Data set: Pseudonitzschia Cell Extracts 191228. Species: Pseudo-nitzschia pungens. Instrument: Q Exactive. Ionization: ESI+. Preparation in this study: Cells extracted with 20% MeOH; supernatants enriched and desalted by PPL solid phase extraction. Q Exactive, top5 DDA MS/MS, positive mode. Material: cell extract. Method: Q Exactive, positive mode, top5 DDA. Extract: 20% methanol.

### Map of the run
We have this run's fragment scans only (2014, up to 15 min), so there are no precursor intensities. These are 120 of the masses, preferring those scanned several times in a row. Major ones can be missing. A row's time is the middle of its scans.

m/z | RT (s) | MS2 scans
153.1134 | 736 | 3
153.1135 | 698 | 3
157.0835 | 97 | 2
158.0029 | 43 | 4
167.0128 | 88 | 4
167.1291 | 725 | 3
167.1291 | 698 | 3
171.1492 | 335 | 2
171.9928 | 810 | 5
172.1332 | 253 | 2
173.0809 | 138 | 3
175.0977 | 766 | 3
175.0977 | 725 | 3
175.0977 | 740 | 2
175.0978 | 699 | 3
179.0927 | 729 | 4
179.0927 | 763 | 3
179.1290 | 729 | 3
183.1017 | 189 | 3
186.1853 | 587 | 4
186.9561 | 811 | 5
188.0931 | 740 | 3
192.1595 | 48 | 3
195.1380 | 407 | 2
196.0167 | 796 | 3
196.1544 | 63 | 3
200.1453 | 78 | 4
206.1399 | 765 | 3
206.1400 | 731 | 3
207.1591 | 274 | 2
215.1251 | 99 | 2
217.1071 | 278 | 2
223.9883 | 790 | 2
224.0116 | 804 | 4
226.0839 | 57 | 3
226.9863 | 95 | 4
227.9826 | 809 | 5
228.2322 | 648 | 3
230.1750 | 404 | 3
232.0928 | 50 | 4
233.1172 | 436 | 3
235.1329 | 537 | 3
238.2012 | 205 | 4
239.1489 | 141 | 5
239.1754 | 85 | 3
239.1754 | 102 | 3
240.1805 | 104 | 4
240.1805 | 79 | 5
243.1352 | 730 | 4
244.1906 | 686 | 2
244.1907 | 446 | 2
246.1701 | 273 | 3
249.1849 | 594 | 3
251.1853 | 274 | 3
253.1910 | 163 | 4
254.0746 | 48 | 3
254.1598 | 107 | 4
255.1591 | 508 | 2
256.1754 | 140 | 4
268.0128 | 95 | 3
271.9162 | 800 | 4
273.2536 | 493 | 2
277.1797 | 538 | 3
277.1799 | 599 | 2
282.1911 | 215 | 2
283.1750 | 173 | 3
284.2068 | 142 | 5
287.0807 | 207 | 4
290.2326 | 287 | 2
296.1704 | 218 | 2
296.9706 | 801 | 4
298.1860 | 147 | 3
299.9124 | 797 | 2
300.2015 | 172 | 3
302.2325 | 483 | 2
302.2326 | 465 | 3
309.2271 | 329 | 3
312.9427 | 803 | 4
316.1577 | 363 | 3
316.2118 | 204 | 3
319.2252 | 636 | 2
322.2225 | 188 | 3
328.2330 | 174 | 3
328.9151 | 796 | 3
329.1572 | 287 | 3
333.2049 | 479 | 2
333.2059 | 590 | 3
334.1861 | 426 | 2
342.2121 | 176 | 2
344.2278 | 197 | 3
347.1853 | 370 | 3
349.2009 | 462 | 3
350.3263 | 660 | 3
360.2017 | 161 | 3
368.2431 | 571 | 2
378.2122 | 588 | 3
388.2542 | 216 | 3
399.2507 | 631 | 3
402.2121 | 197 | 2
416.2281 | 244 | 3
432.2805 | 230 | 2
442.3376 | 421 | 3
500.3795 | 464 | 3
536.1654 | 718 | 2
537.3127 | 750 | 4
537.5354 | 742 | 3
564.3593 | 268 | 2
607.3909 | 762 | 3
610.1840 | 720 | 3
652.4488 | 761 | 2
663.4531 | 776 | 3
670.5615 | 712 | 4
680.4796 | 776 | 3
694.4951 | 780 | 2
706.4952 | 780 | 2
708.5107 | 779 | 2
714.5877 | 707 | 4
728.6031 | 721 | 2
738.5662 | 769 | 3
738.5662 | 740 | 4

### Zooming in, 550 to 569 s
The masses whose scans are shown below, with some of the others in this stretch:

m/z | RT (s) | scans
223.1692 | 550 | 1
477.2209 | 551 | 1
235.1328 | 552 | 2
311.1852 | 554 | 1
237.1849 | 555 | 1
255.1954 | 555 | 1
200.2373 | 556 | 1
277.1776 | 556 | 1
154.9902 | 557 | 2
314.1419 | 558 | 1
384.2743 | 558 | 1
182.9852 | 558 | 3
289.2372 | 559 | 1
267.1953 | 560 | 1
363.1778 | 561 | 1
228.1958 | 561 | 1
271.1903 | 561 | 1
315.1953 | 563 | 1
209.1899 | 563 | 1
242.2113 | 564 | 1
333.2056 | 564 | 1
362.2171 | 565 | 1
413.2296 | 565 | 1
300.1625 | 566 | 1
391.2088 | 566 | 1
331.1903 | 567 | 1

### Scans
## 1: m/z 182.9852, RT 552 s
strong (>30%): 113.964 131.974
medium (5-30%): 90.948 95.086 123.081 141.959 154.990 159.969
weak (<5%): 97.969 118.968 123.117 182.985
Likely inorganic or metal-containing ion. This scan alone may not settle the call.

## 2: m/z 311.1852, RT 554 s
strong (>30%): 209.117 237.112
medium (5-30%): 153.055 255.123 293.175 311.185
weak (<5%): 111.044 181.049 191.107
Likely formula C17H26O5 ([M+H]+, ion C17H27O5+).
Fragment ions: 311.185 = C17H27O5+ (precursor); 293.175 = C17H25O4+; 255.123 = C13H19O5+; 237.112 = C13H17O4+; 209.117 = C12H17O3+; 181.049 = C9H9O4+; 153.055 = C8H9O3+; 111.044 = C6H7O2+

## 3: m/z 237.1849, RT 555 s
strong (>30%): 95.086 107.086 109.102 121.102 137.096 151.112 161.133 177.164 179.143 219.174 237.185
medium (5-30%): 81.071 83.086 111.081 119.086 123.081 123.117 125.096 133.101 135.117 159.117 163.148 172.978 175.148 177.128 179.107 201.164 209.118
Composition C15H25O2+; not identified further.
Fragment ions: 237.185 = C15H25O2+ (precursor); 219.174 = C15H23O+; 201.164 = C15H21+; 179.143 = C12H19O+; 179.107 = C11H15O2+; 177.164 = C13H21+; 177.128 = C12H17O+; 175.148 = C13H19+; 163.148 = C12H19+; 161.133 = C12H17+; 159.117 = C12H15+; 151.112 = C10H15O+; 137.096 = C9H13O+; 135.117 = C10H15+; 133.101 = C10H13+; 125.096 = C8H13O+; 123.117 = C9H15+; 123.081 = C8H11O+; 121.102 = C9H13+; 119.086 = C9H11+; 111.081 = C7H11O+; 109.102 = C8H13+; 107.086 = C8H11+; 95.086 = C7H11+; 83.086 = C6H11+; 81.071 = C6H9+

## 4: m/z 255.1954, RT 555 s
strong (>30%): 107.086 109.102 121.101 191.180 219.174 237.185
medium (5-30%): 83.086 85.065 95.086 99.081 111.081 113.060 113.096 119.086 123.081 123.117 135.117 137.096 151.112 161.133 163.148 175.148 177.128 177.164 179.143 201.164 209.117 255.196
Composition C15H27O3+; not identified further.
Fragment ions: 255.196 = C15H27O3+ (precursor); 237.185 = C15H25O2+; 219.174 = C15H23O+; 201.164 = C15H21+; 191.180 = C14H23+; 179.143 = C12H19O+; 177.164 = C13H21+; 177.128 = C12H17O+; 175.148 = C13H19+; 163.148 = C12H19+; 161.133 = C12H17+; 151.112 = C10H15O+; 137.096 = C9H13O+; 135.117 = C10H15+; 123.117 = C9H15+; 123.081 = C8H11O+; 121.101 = C9H13+; 119.086 = C9H11+; 113.096 = C7H13O+; 113.060 = C6H9O2+; 111.081 = C7H11O+; 109.102 = C8H13+; 107.086 = C8H11+; 99.081 = C6H11O+; 95.086 = C7H11+; 85.065 = C5H9O+; 83.086 = C6H11+

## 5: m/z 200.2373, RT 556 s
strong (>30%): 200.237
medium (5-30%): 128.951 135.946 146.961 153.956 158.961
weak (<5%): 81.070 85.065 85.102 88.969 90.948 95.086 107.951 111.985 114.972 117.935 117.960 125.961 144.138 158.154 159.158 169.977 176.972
Tentative composition C13H30N+. This spectrum alone may not be enough to confirm it.

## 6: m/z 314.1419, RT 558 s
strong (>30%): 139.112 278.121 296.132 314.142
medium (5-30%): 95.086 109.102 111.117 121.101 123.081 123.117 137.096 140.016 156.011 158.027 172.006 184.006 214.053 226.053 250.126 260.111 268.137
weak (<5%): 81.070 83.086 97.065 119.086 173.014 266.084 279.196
Likely formula C15H23NO4S ([M+H]+, ion C15H24NO4S+).
Fragment ions: 314.142 = C15H24NO4S+ (precursor); 296.132 = C15H22NO3S+; 278.121 = C15H20NO2S+; 268.137 = C14H22NO2S+; 266.084 = C13H16NO3S+; 260.111 = C15H18NOS+; 226.053 = C10H12NO3S+; 214.053 = C9H12NO3S+; 184.006 = C7H6NO3S+; 172.006 = C6H6NO3S+; 158.027 = C6H8NO2S+; 156.011 = C6H6NO2S+; 140.016 = C6H6NOS+; 139.112 = C9H15O+; 137.096 = C9H13O+; 123.117 = C9H15+; 123.081 = C8H11O+; 121.101 = C9H13+; 119.086 = C9H11+; 111.117 = C8H15+; 109.102 = C8H13+; 97.065 = C6H9O+; 95.086 = C7H11+; 83.086 = C6H11+; 81.070 = C6H9+

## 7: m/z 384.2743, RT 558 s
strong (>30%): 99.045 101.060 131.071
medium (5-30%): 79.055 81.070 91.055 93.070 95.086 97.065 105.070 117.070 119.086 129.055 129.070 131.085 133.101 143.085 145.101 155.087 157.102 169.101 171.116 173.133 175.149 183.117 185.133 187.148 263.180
Probably FA 20:4;O3 methyl ester, C21H34O5, as [M+NH4]+.
Fragment ions: 187.148 = C14H19+; 185.133 = C14H17+; 183.117 = C14H15+; 175.149 = C13H19+; 173.133 = C13H17+; 169.101 = C13H13+; 157.102 = C12H13+; 155.087 = C12H11+; 145.101 = C11H13+; 143.085 = C11H11+; 133.101 = C10H13+; 131.085 = C10H11+; 131.071 = C6H11O3+; 129.070 = C10H9+; 129.055 = C6H9O3+; 119.086 = C9H11+; 117.070 = C9H9+; 105.070 = C8H9+; 101.060 = C5H9O2+; 99.045 = C5H7O2+; 97.065 = C6H9O+; 95.086 = C7H11+; 93.070 = C7H9+; 91.055 = C7H7+; 81.070 = C6H9+; 79.055 = C6H7+

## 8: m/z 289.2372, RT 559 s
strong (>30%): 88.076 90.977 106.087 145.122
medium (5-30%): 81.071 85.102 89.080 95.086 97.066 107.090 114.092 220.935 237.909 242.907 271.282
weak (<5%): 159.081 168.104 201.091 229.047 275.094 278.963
Composition C16H33O4+; not identified further.

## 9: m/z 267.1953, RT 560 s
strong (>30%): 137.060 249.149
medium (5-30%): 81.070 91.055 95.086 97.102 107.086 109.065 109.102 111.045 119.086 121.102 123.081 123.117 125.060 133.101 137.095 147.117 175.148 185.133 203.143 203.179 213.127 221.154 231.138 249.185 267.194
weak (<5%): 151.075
Composition C16H27O3+; not identified further.
Fragment ions: 267.194 = C16H27O3+ (precursor); 249.185 = C16H25O2+; 221.154 = C14H21O2+; 203.179 = C15H23+; 203.143 = C14H19O+; 185.133 = C14H17+; 175.148 = C13H19+; 151.075 = C9H11O2+; 147.117 = C11H15+; 137.095 = C9H13O+; 137.060 = C8H9O2+; 133.101 = C10H13+; 125.060 = C7H9O2+; 123.117 = C9H15+; 123.081 = C8H11O+; 121.102 = C9H13+; 119.086 = C9H11+; 111.045 = C6H7O2+; 109.102 = C8H13+; 109.065 = C7H9O+; 107.086 = C8H11+; 97.102 = C7H13+; 95.086 = C7H11+; 91.055 = C7H7+; 81.070 = C6H9+

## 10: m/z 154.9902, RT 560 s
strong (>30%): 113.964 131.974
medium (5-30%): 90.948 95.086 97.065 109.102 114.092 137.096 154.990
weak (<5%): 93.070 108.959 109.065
Likely iron adduct ion: FeC4H7N2O+.

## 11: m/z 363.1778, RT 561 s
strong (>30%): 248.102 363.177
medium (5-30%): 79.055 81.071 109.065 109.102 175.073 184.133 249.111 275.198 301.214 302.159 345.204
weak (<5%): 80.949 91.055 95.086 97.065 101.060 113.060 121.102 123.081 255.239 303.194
Composition C18H28NaO6+; not identified further. This ion alone may not settle the call.
Fragment ions: 363.177 = C18H28NaO6+ (precursor); 275.198 = C16H28NaO2+; 249.111 = C12H18NaO4+; 248.102 = C12H17NaO4+•; 175.073 = C9H12NaO2+; 123.081 = C8H11O+; 121.102 = C9H13+; 113.060 = C6H9O2+; 109.102 = C8H13+; 109.065 = C7H9O+; 101.060 = C5H9O2+; 97.065 = C6H9O+; 95.086 = C7H11+; 91.055 = C7H7+; 81.071 = C6H9+; 79.055 = C6H7+

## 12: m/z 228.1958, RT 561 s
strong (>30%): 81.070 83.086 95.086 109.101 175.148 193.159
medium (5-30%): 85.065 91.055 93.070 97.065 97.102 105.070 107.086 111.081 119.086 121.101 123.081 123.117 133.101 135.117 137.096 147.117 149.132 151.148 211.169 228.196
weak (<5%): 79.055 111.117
Composition C13H26NO2+; not identified further.
Fragment ions: 228.196 = C13H26NO2+ (precursor); 211.169 = C13H23O2+; 193.159 = C13H21O+; 175.148 = C13H19+; 151.148 = C11H19+; 149.132 = C11H17+; 147.117 = C11H15+; 135.117 = C10H15+; 133.101 = C10H13+; 123.117 = C9H15+; 123.081 = C8H11O+; 121.101 = C9H13+; 119.086 = C9H11+; 111.117 = C8H15+; 111.081 = C7H11O+; 109.101 = C8H13+; 107.086 = C8H11+; 105.070 = C8H9+; 97.102 = C7H13+; 97.065 = C6H9O+; 95.086 = C7H11+; 93.070 = C7H9+; 91.055 = C7H7+; 85.065 = C5H9O+; 83.086 = C6H11+; 81.070 = C6H9+; 79.055 = C6H7+

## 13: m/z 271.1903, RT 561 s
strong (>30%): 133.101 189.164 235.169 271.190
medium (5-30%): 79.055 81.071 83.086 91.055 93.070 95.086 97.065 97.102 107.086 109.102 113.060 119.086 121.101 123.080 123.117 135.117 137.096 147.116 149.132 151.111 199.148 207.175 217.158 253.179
Composition C15H27O4+; not identified further.
Fragment ions: 271.190 = C15H27O4+ (precursor); 235.169 = C15H23O2+; 207.175 = C14H23O+; 199.148 = C15H19+; 189.164 = C14H21+; 151.111 = C10H15O+; 149.132 = C11H17+; 147.116 = C11H15+; 137.096 = C9H13O+; 135.117 = C10H15+; 133.101 = C10H13+; 123.117 = C9H15+; 123.080 = C8H11O+; 121.101 = C9H13+; 119.086 = C9H11+; 113.060 = C6H9O2+; 109.102 = C8H13+; 107.086 = C8H11+; 97.102 = C7H13+; 97.065 = C6H9O+; 95.086 = C7H11+; 93.070 = C7H9+; 91.055 = C7H7+; 83.086 = C6H11+; 81.071 = C6H9+; 79.055 = C6H7+

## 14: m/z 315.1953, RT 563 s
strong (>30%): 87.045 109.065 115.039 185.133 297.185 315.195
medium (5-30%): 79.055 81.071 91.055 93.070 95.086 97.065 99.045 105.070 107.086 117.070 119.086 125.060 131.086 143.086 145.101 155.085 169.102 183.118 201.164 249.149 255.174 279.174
Composition C20H27O3+; not identified further.
Fragment ions: 315.195 = C20H27O3+ (precursor); 279.174 = C20H23O+; 255.174 = C18H23O+; 249.149 = C15H21O3+; 201.164 = C15H21+; 185.133 = C14H17+; 183.118 = C14H15+; 169.102 = C13H13+; 155.085 = C12H11+; 145.101 = C11H13+; 143.086 = C11H11+; 131.086 = C10H11+; 125.060 = C7H9O2+; 119.086 = C9H11+; 117.070 = C9H9+; 115.039 = C5H7O3+; 109.065 = C7H9O+; 107.086 = C8H11+; 105.070 = C8H9+; 99.045 = C5H7O2+; 97.065 = C6H9O+; 95.086 = C7H11+; 93.070 = C7H9+; 91.055 = C7H7+; 87.045 = C4H7O2+; 81.071 = C6H9+; 79.055 = C6H7+

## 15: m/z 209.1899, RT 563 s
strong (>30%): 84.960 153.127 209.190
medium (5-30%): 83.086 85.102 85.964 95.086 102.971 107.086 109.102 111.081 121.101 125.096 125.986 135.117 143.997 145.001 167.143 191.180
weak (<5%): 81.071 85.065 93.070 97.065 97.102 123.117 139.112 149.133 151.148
Composition C14H25O+; not identified further.
Fragment ions: 209.190 = C14H25O+ (precursor); 191.180 = C14H23+; 167.143 = C11H19O+; 153.127 = C10H17O+; 151.148 = C11H19+; 149.133 = C11H17+; 139.112 = C9H15O+; 135.117 = C10H15+; 125.096 = C8H13O+; 123.117 = C9H15+; 121.101 = C9H13+; 111.081 = C7H11O+; 109.102 = C8H13+; 107.086 = C8H11+; 97.102 = C7H13+; 97.065 = C6H9O+; 95.086 = C7H11+; 93.070 = C7H9+; 85.102 = C6H13+; 85.065 = C5H9O+; 83.086 = C6H11+; 81.071 = C6H9+

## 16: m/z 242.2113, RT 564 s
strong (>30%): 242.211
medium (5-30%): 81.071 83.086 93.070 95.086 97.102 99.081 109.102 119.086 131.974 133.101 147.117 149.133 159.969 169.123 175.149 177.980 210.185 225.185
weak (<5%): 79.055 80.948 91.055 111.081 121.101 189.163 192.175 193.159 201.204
[M+H]+ of C14H27NO2; a weak lead is methyl (Z)-13-aminotridec-8-enoate, COC(=O)CCCCCCC=CCCCCN or something close to it.
Fragment ions: 242.211 = C14H28NO2+ (precursor); 225.185 = C14H25O2+; 210.185 = C13H24NO+; 193.159 = C13H21O+; 192.175 = C13H22N+; 175.149 = C13H19+; 169.123 = C10H17O2+; 149.133 = C11H17+; 147.117 = C11H15+; 133.101 = C10H13+; 121.101 = C9H13+; 119.086 = C9H11+; 111.081 = C7H11O+; 109.102 = C8H13+; 99.081 = C6H11O+; 97.102 = C7H13+; 95.086 = C7H11+; 93.070 = C7H9+; 91.055 = C7H7+; 83.086 = C6H11+; 81.071 = C6H9+; 79.055 = C6H7+

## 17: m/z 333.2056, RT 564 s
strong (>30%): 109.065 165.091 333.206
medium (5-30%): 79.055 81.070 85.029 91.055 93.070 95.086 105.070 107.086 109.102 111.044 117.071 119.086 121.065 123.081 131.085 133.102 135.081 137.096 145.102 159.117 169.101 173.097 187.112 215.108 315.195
Composition C20H29O4+; not identified further.
Fragment ions: 333.206 = C20H29O4+ (precursor); 315.195 = C20H27O3+; 215.108 = C14H15O2+; 187.112 = C13H15O+; 173.097 = C12H13O+; 169.101 = C13H13+; 165.091 = C10H13O2+; 159.117 = C12H15+; 145.102 = C11H13+; 137.096 = C9H13O+; 135.081 = C9H11O+; 133.102 = C10H13+; 131.085 = C10H11+; 123.081 = C8H11O+; 121.065 = C8H9O+; 119.086 = C9H11+; 117.071 = C9H9+; 111.044 = C6H7O2+; 109.102 = C8H13+; 109.065 = C7H9O+; 107.086 = C8H11+; 105.070 = C8H9+; 95.086 = C7H11+; 93.070 = C7H9+; 91.055 = C7H7+; 85.029 = C4H5O2+; 81.070 = C6H9+; 79.055 = C6H7+

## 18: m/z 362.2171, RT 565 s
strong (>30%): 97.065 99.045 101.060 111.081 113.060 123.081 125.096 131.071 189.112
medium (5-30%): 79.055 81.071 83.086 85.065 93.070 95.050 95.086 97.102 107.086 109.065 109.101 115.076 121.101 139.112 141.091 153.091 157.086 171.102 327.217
Likely formula C17H28O7 ([M+NH4]+, ion C17H32NO7+).
Fragment ions: 189.112 = C9H17O4+; 171.102 = C9H15O3+; 157.086 = C8H13O3+; 153.091 = C9H13O2+; 141.091 = C8H13O2+; 139.112 = C9H15O+; 131.071 = C6H11O3+; 125.096 = C8H13O+; 123.081 = C8H11O+; 121.101 = C9H13+; 115.076 = C6H11O2+; 113.060 = C6H9O2+; 111.081 = C7H11O+; 109.101 = C8H13+; 109.065 = C7H9O+; 107.086 = C8H11+; 101.060 = C5H9O2+; 99.045 = C5H7O2+; 97.102 = C7H13+; 97.065 = C6H9O+; 95.086 = C7H11+; 95.050 = C6H7O+; 93.070 = C7H9+; 85.065 = C5H9O+; 83.086 = C6H11+; 81.071 = C6H9+; 79.055 = C6H7+

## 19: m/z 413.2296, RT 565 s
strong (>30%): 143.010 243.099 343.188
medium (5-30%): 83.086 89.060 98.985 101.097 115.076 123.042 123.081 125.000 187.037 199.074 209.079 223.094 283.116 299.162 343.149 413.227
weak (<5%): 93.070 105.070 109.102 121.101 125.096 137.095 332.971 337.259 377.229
Likely formula C18H37O8P ([M+H]+, ion C18H38O8P+).
Fragment ions: 413.227 = C18H38O8P+ (precursor); 343.188 = C14H32O7P+; 299.162 = C12H28O6P+; 243.099 = C8H20O6P+; 199.074 = C6H16O5P+; 187.037 = C4H12O6P+; 143.010 = C2H8O5P+; 125.096 = C8H13O+; 125.000 = C2H6O4P+; 123.081 = C8H11O+; 121.101 = C9H13+; 115.076 = C6H11O2+; 109.102 = C8H13+; 105.070 = C8H9+; 101.097 = C6H13O+; 98.985 = H4O4P+; 93.070 = C7H9+; 89.060 = C4H9O2+; 83.086 = C6H11+
Ranked candidates for C18H37O8P [M+H]+: bis(2-butoxyethyl) 2-(4-oxobutoxy)ethyl phosphate, CCCCOCCOP(=O)(OCCOCCCC)OCCOCCCC=O (0.07); CCCCOCCOP(=O)(OCCOCCCC)OCCOCCC(C)=O (in silico) (0.07); something else (0.86)

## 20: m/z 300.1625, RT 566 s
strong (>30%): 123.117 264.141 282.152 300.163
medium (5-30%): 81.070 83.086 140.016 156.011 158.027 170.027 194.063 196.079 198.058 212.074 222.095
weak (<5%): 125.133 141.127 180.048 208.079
Likely formula C15H25NO3S ([M+H]+, ion C15H26NO3S+).
Fragment ions: 300.163 = C15H26NO3S+ (precursor); 282.152 = C15H24NO2S+; 264.141 = C15H22NOS+; 222.095 = C12H16NOS+; 212.074 = C10H14NO2S+; 198.058 = C9H12NO2S+; 196.079 = C10H14NOS+; 170.027 = C7H8NO2S+; 158.027 = C6H8NO2S+; 156.011 = C6H6NO2S+; 141.127 = C9H17O+; 140.016 = C6H6NOS+; 123.117 = C9H15+; 83.086 = C6H11+; 81.070 = C6H9+

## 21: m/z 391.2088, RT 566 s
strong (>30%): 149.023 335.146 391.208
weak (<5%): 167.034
Tentative composition C20H32NaO6+.
Fragment ions: 391.208 = C20H32NaO6+ (precursor); 335.146 = C16H24NaO6+; 167.034 = C8H7O4+; 149.023 = C8H5O3+
Ranked candidates for C20H32O6 [M+Na]+: tributyl (4Z)-penta-1,4-diene-1,3,5-tricarboxylate, CCCCOC(=O)C=CC(C=CC(=O)OCCCC)C(=O)OCCCC (0.13); something else (0.87)

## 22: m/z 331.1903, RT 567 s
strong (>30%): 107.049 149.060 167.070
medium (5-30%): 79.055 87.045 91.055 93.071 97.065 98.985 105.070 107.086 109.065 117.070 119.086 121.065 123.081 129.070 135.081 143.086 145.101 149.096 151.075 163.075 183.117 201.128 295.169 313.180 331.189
Composition C20H27O4+; not identified further.
Fragment ions: 331.189 = C20H27O4+ (precursor); 313.180 = C20H25O3+; 295.169 = C20H23O2+; 201.128 = C14H17O+; 183.117 = C14H15+; 167.070 = C9H11O3+; 163.075 = C10H11O2+; 151.075 = C9H11O2+; 149.096 = C10H13O+; 149.060 = C9H9O2+; 145.101 = C11H13+; 143.086 = C11H11+; 135.081 = C9H11O+; 129.070 = C10H9+; 123.081 = C8H11O+; 121.065 = C8H9O+; 119.086 = C9H11+; 117.070 = C9H9+; 109.065 = C7H9O+; 107.086 = C8H11+; 107.049 = C7H7O+; 105.070 = C8H9+; 97.065 = C6H9O+; 93.071 = C7H9+; 91.055 = C7H7+; 87.045 = C4H7O2+; 79.055 = C6H7+

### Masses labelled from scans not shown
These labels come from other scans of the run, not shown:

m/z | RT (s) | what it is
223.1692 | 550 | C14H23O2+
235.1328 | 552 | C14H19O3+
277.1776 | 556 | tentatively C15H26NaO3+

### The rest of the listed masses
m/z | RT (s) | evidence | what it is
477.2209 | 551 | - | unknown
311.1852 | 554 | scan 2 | probably C17H26O5 [M+H]+
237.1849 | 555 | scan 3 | C15H25O2+
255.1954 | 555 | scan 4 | C15H27O3+
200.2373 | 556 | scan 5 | tentatively C13H30N+
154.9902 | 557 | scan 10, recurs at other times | probably an iron adduct ion (perhaps background, or a peak's tail)
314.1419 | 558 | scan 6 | probably C15H23NO4S [M+H]+
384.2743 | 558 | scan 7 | likely FA 20:4;O3 methyl ester, C21H34O5 [M+NH4]+
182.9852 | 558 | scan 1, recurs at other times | probably an inorganic or metal-containing ion (perhaps background, or a peak's tail)
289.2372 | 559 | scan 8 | probably C16H33O4+
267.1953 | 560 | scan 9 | C16H27O3+
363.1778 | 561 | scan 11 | probably C18H28NaO6+
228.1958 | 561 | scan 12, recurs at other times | C13H26NO2+ (perhaps background, or a peak's tail)
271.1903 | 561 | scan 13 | C15H27O4+
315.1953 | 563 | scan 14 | C20H27O3+
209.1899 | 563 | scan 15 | C14H25O+
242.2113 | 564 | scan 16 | tentatively methyl (Z)-13-aminotridec-8-enoate or an isomer, C14H27NO2 [M+H]+
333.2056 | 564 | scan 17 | C20H29O4+
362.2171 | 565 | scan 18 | probably C17H28O7 [M+NH4]+
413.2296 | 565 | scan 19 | probably C18H37O8P [M+H]+
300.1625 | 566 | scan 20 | probably C15H25NO3S [M+H]+
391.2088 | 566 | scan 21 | tentatively C20H32NaO6+
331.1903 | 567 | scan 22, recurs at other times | C20H27O4+ (perhaps background, or a peak's tail)